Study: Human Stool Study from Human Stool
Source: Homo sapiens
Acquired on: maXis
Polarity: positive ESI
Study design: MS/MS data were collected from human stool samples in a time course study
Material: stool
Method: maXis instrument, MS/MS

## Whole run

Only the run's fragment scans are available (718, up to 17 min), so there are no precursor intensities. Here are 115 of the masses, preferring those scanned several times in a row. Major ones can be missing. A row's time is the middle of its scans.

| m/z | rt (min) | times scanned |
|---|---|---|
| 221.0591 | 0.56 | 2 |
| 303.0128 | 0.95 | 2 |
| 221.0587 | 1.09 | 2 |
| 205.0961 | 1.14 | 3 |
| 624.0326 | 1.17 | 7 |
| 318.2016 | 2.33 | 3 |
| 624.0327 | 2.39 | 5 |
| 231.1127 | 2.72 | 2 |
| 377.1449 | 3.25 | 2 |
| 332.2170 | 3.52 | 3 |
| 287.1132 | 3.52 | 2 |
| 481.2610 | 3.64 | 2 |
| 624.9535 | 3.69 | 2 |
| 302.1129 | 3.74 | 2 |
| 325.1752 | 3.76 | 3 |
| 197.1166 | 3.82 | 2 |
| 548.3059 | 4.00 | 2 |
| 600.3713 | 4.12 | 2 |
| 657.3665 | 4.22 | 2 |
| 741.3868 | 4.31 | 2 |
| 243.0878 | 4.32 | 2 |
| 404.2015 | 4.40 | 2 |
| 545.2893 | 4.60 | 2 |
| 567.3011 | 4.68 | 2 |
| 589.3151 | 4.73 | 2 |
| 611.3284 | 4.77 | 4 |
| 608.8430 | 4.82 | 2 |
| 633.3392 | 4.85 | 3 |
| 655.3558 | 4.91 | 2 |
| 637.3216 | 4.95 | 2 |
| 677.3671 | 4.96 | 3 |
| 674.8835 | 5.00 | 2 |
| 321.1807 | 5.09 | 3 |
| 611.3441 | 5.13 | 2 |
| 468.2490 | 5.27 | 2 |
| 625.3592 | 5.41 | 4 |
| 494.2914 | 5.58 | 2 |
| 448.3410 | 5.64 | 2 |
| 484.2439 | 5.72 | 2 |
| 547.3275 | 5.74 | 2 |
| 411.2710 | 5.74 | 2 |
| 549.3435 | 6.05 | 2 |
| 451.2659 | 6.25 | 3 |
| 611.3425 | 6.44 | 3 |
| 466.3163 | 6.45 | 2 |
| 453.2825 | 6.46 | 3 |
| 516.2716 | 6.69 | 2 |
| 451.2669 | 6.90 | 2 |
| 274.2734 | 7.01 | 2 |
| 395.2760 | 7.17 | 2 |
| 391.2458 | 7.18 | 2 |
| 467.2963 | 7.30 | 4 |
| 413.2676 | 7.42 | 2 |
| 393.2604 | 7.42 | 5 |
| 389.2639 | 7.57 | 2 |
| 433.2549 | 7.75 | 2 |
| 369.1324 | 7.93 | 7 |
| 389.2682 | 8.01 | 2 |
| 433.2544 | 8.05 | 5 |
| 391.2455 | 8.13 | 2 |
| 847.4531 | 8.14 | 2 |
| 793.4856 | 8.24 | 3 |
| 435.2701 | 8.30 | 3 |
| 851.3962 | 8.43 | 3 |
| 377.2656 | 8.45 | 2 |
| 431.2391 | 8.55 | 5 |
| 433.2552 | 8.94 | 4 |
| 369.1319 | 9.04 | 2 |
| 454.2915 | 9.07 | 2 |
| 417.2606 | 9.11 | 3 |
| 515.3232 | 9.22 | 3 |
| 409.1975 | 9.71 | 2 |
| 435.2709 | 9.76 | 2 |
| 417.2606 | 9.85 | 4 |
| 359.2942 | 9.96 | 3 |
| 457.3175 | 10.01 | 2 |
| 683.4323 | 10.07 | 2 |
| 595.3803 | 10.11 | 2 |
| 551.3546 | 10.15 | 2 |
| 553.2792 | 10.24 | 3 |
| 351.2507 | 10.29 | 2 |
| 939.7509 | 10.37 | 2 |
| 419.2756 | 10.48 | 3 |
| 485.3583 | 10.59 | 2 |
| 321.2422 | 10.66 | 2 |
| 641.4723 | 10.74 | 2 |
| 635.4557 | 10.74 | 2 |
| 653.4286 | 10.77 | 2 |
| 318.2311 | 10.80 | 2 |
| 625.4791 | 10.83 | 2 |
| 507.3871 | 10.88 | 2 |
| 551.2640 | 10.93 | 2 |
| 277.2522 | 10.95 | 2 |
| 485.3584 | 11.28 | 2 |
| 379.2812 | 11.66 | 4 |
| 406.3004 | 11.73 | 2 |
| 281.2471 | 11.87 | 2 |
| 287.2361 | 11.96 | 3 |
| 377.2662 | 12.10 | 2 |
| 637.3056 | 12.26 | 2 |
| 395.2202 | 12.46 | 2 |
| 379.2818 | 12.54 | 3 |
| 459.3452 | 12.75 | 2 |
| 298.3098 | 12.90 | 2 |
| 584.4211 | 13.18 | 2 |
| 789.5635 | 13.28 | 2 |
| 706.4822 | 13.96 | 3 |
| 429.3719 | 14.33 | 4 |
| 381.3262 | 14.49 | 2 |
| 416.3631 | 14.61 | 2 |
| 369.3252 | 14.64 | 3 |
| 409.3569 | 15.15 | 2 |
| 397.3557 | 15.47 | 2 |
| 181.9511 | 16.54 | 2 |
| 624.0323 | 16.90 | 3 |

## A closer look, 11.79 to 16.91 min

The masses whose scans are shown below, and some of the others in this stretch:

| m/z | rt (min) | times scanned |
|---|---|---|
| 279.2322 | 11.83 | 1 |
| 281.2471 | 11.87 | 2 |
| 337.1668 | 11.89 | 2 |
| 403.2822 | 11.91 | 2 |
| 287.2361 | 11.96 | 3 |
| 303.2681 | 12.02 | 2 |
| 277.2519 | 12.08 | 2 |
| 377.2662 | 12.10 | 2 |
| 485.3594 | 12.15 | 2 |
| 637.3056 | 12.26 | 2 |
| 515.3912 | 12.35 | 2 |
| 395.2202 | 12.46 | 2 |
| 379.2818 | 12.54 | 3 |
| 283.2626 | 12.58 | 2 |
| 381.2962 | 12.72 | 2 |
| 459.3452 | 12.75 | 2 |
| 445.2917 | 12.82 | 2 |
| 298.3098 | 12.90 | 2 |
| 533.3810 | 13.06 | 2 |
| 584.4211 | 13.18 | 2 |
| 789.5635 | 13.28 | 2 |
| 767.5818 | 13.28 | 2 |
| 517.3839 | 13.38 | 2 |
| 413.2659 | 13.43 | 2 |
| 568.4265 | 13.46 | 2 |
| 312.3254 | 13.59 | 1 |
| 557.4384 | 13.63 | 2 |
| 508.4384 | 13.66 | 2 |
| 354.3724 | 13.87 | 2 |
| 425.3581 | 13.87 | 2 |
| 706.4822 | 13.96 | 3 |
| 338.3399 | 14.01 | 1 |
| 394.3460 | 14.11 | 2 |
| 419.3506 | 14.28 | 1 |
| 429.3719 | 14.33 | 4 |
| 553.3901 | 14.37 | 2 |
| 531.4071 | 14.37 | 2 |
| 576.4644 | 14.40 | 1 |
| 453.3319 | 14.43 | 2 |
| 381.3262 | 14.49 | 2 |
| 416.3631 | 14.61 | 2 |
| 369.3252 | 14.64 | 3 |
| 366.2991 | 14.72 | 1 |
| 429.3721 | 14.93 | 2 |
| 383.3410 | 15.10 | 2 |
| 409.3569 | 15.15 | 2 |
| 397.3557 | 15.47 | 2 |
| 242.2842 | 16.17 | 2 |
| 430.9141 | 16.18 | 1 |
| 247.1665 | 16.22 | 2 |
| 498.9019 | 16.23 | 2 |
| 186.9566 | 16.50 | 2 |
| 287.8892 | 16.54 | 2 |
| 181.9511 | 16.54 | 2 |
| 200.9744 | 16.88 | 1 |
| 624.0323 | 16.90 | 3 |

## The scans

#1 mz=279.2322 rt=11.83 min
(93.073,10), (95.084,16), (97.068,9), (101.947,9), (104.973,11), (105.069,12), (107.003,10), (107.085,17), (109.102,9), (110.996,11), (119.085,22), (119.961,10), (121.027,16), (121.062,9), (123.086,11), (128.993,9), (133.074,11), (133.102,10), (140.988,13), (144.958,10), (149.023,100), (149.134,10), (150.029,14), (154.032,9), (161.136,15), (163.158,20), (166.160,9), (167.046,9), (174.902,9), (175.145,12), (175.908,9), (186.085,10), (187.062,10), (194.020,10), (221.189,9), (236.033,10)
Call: The ion is C18H31O2+. This scan alone may not settle the call. Much of the strong signal is not assigned to this ion.

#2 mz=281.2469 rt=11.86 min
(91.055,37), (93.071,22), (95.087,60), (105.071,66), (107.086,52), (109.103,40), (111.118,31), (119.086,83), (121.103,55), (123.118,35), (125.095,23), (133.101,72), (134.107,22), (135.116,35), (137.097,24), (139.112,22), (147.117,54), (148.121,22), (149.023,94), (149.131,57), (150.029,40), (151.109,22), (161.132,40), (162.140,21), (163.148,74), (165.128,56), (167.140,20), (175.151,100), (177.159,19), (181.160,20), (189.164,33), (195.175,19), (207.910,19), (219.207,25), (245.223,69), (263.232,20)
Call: The ion is C18H33O2+. (p = 0.99).
Assigned peaks:
  195.175 C13H23O+
  181.160 C12H21O+
  165.128 C11H17O+
  163.148 C12H19+
  149.131 C11H17+
  147.117 C11H15+
  139.112 C9H15O+
  137.097 C9H13O+
  135.116 C10H15+
  133.101 C10H13+
  125.095 C8H13O+
  123.118 C9H15+
  121.103 C9H13+
  119.086 C9H11+
  111.118 C8H15+
  109.103 C8H13+
  107.086 C8H11+
  105.071 C8H9+
  95.087 C7H11+
  93.071 C7H9+
  91.055 C7H7+

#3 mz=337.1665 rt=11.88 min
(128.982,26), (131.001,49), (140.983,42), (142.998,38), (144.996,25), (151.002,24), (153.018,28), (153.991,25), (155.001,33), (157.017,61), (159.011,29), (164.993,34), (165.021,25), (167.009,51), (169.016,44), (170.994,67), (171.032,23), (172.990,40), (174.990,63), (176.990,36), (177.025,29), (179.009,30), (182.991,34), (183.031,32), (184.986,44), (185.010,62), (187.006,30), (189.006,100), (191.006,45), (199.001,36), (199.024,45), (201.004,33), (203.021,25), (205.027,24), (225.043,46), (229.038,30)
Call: Likely metal adduct ion. (p = 0.71)

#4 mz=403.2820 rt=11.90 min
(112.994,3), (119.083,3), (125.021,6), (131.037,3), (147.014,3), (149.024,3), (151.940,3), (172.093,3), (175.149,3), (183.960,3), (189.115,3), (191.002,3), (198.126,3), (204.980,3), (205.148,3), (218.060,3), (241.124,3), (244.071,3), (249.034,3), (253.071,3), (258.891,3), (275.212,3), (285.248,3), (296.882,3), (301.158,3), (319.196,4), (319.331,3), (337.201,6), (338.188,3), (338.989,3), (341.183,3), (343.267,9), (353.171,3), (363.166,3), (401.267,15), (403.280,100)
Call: Tentative composition C25H39O4+. This scan alone may not settle the call.

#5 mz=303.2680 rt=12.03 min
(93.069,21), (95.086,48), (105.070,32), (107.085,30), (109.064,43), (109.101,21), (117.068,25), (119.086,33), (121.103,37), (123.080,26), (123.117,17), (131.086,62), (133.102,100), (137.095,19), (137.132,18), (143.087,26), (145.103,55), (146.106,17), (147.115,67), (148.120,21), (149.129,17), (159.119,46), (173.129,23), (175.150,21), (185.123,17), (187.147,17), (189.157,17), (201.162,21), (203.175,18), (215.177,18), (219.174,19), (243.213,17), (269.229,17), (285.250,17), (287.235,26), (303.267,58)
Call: Tentative composition C21H35O+. (p = 0.63).
Assigned peaks:
  303.267 C21H35O+ (precursor)
  287.235 C20H31O+
  269.229 C20H29+
  243.213 C18H27+
  219.174 C15H23O+
  215.177 C16H23+
  201.162 C15H21+
  187.147 C14H19+
  175.150 C13H19+
  147.115 C11H15+
  145.103 C11H13+
  143.087 C11H11+
  137.132 C10H17+
  137.095 C9H13O+
  133.102 C10H13+
  131.086 C10H11+
  123.117 C9H15+
  123.080 C8H11O+
  121.103 C9H13+
  119.086 C9H11+
  117.068 C9H9+
  109.101 C8H13+
  109.064 C7H9O+
  107.085 C8H11+
  105.070 C8H9+
  95.086 C7H11+
  93.069 C7H9+

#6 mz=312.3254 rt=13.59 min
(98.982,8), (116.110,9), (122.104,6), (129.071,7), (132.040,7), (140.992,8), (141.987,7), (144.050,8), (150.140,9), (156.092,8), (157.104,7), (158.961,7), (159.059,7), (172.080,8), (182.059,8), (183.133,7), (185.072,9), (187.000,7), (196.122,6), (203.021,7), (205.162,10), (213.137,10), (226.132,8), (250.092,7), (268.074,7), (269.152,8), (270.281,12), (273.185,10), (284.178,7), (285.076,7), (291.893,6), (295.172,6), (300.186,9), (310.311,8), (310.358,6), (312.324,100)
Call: Tentative composition C20H42NO+. This scan alone may not settle the call.

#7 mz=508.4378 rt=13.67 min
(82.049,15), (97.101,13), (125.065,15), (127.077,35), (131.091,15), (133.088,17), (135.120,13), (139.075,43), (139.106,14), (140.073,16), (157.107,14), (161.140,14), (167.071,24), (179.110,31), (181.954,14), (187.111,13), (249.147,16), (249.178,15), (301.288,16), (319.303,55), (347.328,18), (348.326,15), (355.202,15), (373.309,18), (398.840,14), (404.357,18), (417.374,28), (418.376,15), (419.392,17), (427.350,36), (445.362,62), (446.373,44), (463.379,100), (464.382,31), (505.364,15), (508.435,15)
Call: Neutral losses: C2H7N to 463.379, C3H9NO2 to 417.374. By mass alone: 161.140 C6H17N4O+, 127.077 C7H11O2+, 97.101 C7H13+.

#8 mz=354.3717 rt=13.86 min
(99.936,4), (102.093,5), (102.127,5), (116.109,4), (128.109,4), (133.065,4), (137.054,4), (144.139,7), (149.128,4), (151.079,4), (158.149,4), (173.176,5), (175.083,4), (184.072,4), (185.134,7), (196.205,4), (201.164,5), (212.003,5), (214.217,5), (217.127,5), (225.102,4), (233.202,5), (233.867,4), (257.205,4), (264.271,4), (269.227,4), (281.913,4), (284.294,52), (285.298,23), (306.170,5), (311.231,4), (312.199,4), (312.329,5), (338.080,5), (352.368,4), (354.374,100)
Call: C23H48NO+; most likely C23H47NO as [M+H]+. No structure assigned. (p = 0.74). Likely class: Fatty Acyls.
Assigned peaks:
  312.329 C20H42NO+
  284.294 C18H38NO+
  214.217 C13H28NO+
  196.205 C13H26N+
  144.139 C8H18NO+
  116.109 C6H14NO+
  102.127 C6H16N+
  102.093 C5H12NO+
Candidates for C23H47NO [M+H]+, with the chance of each:
  8% amylamine-C18:0, CCCCCCCCCCCCCCCCCC(=O)NCCCCC
  6% N-(3-methylbutyl)octadecanamide, CCCCCCCCCCCCCCCCCC(=O)NCCC(C)C
  86% not listed

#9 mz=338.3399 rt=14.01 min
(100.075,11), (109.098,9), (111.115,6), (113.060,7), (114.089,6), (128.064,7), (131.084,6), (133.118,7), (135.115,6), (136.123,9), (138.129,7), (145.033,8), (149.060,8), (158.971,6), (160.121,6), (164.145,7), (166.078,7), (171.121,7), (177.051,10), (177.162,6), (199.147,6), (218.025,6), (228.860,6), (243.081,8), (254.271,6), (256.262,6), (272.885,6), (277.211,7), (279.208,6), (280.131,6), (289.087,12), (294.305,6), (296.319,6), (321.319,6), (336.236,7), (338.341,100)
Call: Tentative composition C22H44NO+. This scan alone may not settle the call.

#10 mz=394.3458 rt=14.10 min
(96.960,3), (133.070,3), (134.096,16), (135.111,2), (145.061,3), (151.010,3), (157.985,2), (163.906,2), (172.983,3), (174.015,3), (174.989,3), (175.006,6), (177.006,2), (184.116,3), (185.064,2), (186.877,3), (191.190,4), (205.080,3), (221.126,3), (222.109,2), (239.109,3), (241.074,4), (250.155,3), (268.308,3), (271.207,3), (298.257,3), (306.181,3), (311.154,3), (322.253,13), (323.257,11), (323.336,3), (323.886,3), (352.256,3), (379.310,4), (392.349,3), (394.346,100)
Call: The ion is C28H44N+. This scan alone may not settle the call.

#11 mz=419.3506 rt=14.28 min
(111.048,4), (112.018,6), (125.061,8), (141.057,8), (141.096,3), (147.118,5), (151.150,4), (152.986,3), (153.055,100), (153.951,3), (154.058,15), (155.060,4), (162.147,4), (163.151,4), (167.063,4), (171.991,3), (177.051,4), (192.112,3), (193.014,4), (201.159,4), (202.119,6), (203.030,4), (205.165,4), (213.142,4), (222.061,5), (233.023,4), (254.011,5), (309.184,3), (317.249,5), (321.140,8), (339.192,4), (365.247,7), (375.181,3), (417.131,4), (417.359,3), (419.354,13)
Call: Tentative composition C27H47O3+. (p = 0.56).
Assigned peaks:
  419.354 C27H47O3+ (precursor)
  317.249 C21H33O2+
  153.055 C8H9O3+
  147.118 C11H15+
  125.061 C7H9O2+

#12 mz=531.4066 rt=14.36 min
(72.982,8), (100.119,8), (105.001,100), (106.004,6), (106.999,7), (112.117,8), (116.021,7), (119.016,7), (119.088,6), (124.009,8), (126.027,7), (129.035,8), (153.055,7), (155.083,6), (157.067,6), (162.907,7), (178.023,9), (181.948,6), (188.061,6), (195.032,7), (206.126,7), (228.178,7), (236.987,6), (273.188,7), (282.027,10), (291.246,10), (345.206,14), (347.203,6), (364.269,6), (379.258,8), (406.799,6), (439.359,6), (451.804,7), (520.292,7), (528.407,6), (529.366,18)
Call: Tentatively Didodecyl 3,3'-sulphinylbispropionate, CCCCCCCCCCCCOC(=O)CC[S+]([O-])CCC(=O)OCCCCCCCCCCCC or a related isomer (C30H58O5S, [M+H]+). (p = 0.68).
Assigned peaks:
  439.359 C27H51O2S+
  345.206 C18H33O4S+
  273.188 C15H29O2S+
  195.032 C6H11O5S+
  157.067 C8H13OS+
  153.055 C8H9O3+
  119.088 C6H15S+
  119.016 C4H7O2S+
  106.999 C2H3O5+
  105.001 C3H5O2S+

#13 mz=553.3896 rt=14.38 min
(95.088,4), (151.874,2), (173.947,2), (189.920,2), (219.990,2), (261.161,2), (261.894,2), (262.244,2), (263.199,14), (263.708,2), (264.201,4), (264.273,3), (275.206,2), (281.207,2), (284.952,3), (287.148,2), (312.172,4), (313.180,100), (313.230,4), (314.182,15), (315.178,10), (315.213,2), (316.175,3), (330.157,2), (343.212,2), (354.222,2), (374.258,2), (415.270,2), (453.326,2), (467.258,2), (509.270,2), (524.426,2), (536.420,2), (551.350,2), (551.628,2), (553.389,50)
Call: Elutes with scan 12, and the two masses fit one molecule, C30H58O5S, as [M+H]+ there and [M+Na]+ here. So this ion is probably C30H58NaO5S+.
Candidates for C30H58O5S [M+Na]+, with the chance of each:
  35% Didodecyl 3,3'-sulphinylbispropionate, CCCCCCCCCCCCOC(=O)CC[S+]([O-])CCC(=O)OCCCCCCCCCCCC
  65% not listed

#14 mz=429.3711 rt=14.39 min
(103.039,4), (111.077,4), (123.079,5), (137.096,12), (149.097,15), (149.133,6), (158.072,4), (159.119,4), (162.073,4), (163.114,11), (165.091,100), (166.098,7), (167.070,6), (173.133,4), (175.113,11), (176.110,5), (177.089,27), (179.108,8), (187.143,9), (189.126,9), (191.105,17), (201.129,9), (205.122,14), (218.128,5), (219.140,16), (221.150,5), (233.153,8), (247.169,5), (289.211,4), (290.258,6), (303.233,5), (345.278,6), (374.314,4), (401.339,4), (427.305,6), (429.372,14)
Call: The ion is C29H49O2+. (p = 0.94). Likely class: Prenol lipids. This scan alone may not settle the call.
Assigned peaks:
  429.372 C29H49O2+ (precursor)
  401.339 C27H45O2+
  345.278 C23H37O2+
  303.233 C20H31O2+
  247.169 C16H23O2+
  233.153 C15H21O2+
  219.140 C14H19O2+
  205.122 C13H17O2+
  201.129 C14H17O+
  191.105 C12H15O2+
  189.126 C13H17O+
  179.108 C11H15O2+
  177.089 C11H13O2+
  175.113 C12H15O+
  173.133 C13H17+
  165.091 C10H13O2+
  149.133 C11H17+
  149.097 C10H13O+
  137.096 C9H13O+
  123.079 C8H11O+

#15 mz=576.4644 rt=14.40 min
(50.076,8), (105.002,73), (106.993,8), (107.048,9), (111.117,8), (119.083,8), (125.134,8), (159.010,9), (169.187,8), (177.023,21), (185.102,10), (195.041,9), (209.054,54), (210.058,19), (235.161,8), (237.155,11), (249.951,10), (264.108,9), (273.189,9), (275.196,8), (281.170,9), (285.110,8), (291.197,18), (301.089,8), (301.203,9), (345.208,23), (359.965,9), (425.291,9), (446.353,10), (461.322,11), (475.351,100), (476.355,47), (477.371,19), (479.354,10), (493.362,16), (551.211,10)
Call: The ion is C32H66NO5S+. This scan alone may not settle the call.

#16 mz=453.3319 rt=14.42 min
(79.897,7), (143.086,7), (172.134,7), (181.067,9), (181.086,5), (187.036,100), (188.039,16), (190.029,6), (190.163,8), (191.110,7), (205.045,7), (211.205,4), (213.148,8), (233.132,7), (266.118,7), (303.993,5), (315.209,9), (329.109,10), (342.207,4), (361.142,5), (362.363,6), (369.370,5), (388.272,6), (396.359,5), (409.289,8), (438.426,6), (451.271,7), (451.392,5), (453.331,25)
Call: Tentative composition C30H45O3+. This scan alone may not settle the call. Much of the strong signal is not assigned to this ion.

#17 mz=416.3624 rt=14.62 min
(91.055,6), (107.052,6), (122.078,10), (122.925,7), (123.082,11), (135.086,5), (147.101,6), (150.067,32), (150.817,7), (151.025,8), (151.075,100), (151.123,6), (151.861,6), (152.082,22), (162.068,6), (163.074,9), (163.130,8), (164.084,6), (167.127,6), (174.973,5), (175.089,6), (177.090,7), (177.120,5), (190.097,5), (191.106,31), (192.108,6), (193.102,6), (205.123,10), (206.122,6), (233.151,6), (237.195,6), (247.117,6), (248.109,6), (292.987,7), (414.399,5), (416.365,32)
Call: By mass alone: 123.082 C8H11O+. Tentative formulas, best first: C26H46N3O+, score 0.22.

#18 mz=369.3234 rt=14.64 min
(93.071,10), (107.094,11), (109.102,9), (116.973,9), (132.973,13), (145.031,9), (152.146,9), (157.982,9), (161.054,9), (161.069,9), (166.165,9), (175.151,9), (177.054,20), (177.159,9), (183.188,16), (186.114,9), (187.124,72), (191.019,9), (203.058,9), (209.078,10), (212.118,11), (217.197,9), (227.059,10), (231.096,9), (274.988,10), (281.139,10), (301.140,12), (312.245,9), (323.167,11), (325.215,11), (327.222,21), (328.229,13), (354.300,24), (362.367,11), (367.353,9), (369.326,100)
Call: Tentative composition C25H41N2+. This scan alone may not settle the call.

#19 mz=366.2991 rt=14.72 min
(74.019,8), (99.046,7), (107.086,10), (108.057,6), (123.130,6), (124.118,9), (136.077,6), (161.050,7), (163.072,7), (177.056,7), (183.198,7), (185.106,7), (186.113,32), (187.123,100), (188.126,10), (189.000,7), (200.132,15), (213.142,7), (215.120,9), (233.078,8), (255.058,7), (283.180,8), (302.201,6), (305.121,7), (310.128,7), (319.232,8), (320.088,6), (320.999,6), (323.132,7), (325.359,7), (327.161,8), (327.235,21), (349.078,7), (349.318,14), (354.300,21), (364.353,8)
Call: Tentative composition C22H40NO3+. Much of the strong signal is not assigned to this ion.

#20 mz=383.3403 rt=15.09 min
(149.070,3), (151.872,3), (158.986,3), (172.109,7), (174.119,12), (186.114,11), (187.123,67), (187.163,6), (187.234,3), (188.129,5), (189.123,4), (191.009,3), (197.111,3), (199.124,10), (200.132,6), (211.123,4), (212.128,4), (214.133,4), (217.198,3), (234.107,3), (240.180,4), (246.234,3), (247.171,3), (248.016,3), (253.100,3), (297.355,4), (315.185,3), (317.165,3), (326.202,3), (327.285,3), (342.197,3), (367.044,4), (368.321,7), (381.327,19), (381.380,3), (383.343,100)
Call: Tentative composition C26H43N2+. This scan alone may not settle the call. (p = 0.72).
Assigned peaks:
  383.343 C26H43N2+ (precursor)
  199.124 C13H15N2+
  187.123 C12H15N2+

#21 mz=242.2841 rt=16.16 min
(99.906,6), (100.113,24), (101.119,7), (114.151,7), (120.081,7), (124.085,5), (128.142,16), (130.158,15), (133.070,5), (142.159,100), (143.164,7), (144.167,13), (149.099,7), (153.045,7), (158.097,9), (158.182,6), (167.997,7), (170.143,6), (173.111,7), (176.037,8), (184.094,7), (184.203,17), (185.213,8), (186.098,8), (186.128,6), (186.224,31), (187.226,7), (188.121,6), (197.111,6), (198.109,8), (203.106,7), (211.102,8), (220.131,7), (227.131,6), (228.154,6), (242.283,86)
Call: The ion is C16H36N+. (p = 0.99). Likely class: Organonitrogen compounds.
Assigned peaks:
  242.283 C16H36N+ (precursor)
  142.159 C9H20N+
  130.158 C8H20N+
  128.142 C8H18N+
  100.113 C6H14N+

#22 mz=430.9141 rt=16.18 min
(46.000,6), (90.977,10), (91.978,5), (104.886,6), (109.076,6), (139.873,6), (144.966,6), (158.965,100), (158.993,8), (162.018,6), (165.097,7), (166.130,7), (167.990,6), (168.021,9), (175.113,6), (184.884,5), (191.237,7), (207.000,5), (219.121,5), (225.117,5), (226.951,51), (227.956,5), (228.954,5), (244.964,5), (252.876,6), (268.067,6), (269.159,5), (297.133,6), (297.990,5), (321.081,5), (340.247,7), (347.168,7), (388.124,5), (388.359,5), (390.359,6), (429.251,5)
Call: Likely salt cluster ion. This scan alone may not settle the call. (p = 0.74)

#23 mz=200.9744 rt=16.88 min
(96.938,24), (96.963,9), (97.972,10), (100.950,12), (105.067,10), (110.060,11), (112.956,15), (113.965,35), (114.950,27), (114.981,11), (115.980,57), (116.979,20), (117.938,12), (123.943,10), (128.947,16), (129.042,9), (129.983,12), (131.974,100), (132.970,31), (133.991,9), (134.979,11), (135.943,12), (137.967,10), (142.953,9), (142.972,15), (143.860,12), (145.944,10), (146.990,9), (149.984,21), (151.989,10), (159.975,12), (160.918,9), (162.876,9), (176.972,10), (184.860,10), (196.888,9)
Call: Tentative formulas, best first: C4H6KN2O3S+, score 0.19.

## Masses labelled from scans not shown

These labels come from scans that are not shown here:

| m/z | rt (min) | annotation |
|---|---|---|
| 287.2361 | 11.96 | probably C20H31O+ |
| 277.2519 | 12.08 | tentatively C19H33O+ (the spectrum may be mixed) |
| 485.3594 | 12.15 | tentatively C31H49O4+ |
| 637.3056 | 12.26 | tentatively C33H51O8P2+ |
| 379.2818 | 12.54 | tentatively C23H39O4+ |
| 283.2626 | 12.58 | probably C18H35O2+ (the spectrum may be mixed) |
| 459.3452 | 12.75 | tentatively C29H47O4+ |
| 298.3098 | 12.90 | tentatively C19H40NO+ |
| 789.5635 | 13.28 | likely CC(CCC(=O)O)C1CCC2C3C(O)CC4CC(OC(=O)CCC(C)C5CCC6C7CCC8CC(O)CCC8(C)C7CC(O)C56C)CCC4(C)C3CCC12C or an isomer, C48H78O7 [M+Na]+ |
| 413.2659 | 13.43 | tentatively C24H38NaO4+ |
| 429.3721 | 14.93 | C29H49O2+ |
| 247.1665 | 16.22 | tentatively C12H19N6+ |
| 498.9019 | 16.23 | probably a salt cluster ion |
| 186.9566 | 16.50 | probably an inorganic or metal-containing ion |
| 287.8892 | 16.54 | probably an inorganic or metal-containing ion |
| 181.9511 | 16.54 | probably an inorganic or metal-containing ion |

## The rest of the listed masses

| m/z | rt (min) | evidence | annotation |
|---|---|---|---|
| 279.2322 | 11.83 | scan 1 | probably C18H31O2+ (the spectrum may be mixed) |
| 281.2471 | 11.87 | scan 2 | C18H33O2+ |
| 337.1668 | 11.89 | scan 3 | probably a metal adduct ion |
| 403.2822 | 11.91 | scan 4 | tentatively C25H39O4+ |
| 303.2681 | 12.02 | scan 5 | tentatively C21H35O+ |
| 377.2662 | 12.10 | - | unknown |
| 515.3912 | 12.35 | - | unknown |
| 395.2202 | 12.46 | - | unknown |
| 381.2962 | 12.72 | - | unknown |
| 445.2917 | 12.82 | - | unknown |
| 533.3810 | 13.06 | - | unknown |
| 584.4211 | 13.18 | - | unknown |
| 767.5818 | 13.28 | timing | probably [M+H]+ of the molecule that gives 789.5635 (C48H78O7) |
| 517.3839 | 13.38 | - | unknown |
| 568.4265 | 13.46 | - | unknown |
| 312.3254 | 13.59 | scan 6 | tentatively C20H42NO+ |
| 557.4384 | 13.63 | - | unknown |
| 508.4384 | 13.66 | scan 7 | unknown |
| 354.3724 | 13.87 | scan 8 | probably C23H47NO [M+H]+ |
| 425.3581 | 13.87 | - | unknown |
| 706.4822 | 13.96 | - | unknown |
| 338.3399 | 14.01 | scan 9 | tentatively C22H44NO+ |
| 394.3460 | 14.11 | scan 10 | probably C28H44N+ |
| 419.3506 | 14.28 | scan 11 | tentatively C27H47O3+ |
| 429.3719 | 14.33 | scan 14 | probably C29H49O2+ |
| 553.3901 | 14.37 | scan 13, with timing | probably [M+Na]+ of the molecule that gives 531.4071 (tentatively Didodecyl 3,3'-sulphinylbispropionate or an isomer), usually a lab contaminant |
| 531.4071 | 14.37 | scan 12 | tentatively Didodecyl 3,3'-sulphinylbispropionate or an isomer, C30H58O5S [M+H]+, usually a lab contaminant |
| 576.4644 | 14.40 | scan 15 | probably C32H66NO5S+ |
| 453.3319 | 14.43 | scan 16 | tentatively C30H45O3+ (the spectrum may be mixed) |
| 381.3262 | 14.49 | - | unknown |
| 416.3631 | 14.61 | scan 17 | unknown |
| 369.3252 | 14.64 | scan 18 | tentatively C25H41N2+ |
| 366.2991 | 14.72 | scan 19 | tentatively C22H40NO3+ (the spectrum may be mixed) |
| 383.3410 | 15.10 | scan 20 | tentatively C26H43N2+ |
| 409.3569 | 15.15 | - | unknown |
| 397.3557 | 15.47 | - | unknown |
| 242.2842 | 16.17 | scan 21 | C16H36N+ |
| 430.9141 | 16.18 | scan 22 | probably a salt cluster ion |
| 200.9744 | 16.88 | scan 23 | unknown |
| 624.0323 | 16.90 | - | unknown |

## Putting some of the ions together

- At 13.28 min, 2 masses probably come from one molecule, likely CC(CCC(=O)O)C1CCC2C3C(O)CC4CC(OC(=O)CCC(C)C5CCC6C7CCC8CC(O)CCC8(C)C7CC(O)C56C)CCC4(C)C3CCC12C or an isomer (C48H78O7): 789.5635 [M+Na]+ and 767.5818 [M+H]+.
- At 14.37 min, 2 masses probably come from one molecule, tentatively Didodecyl 3,3'-sulphinylbispropionate or an isomer (C30H58O5S), usually a lab contaminant: 531.4071 [M+H]+ and 553.3901 [M+Na]+.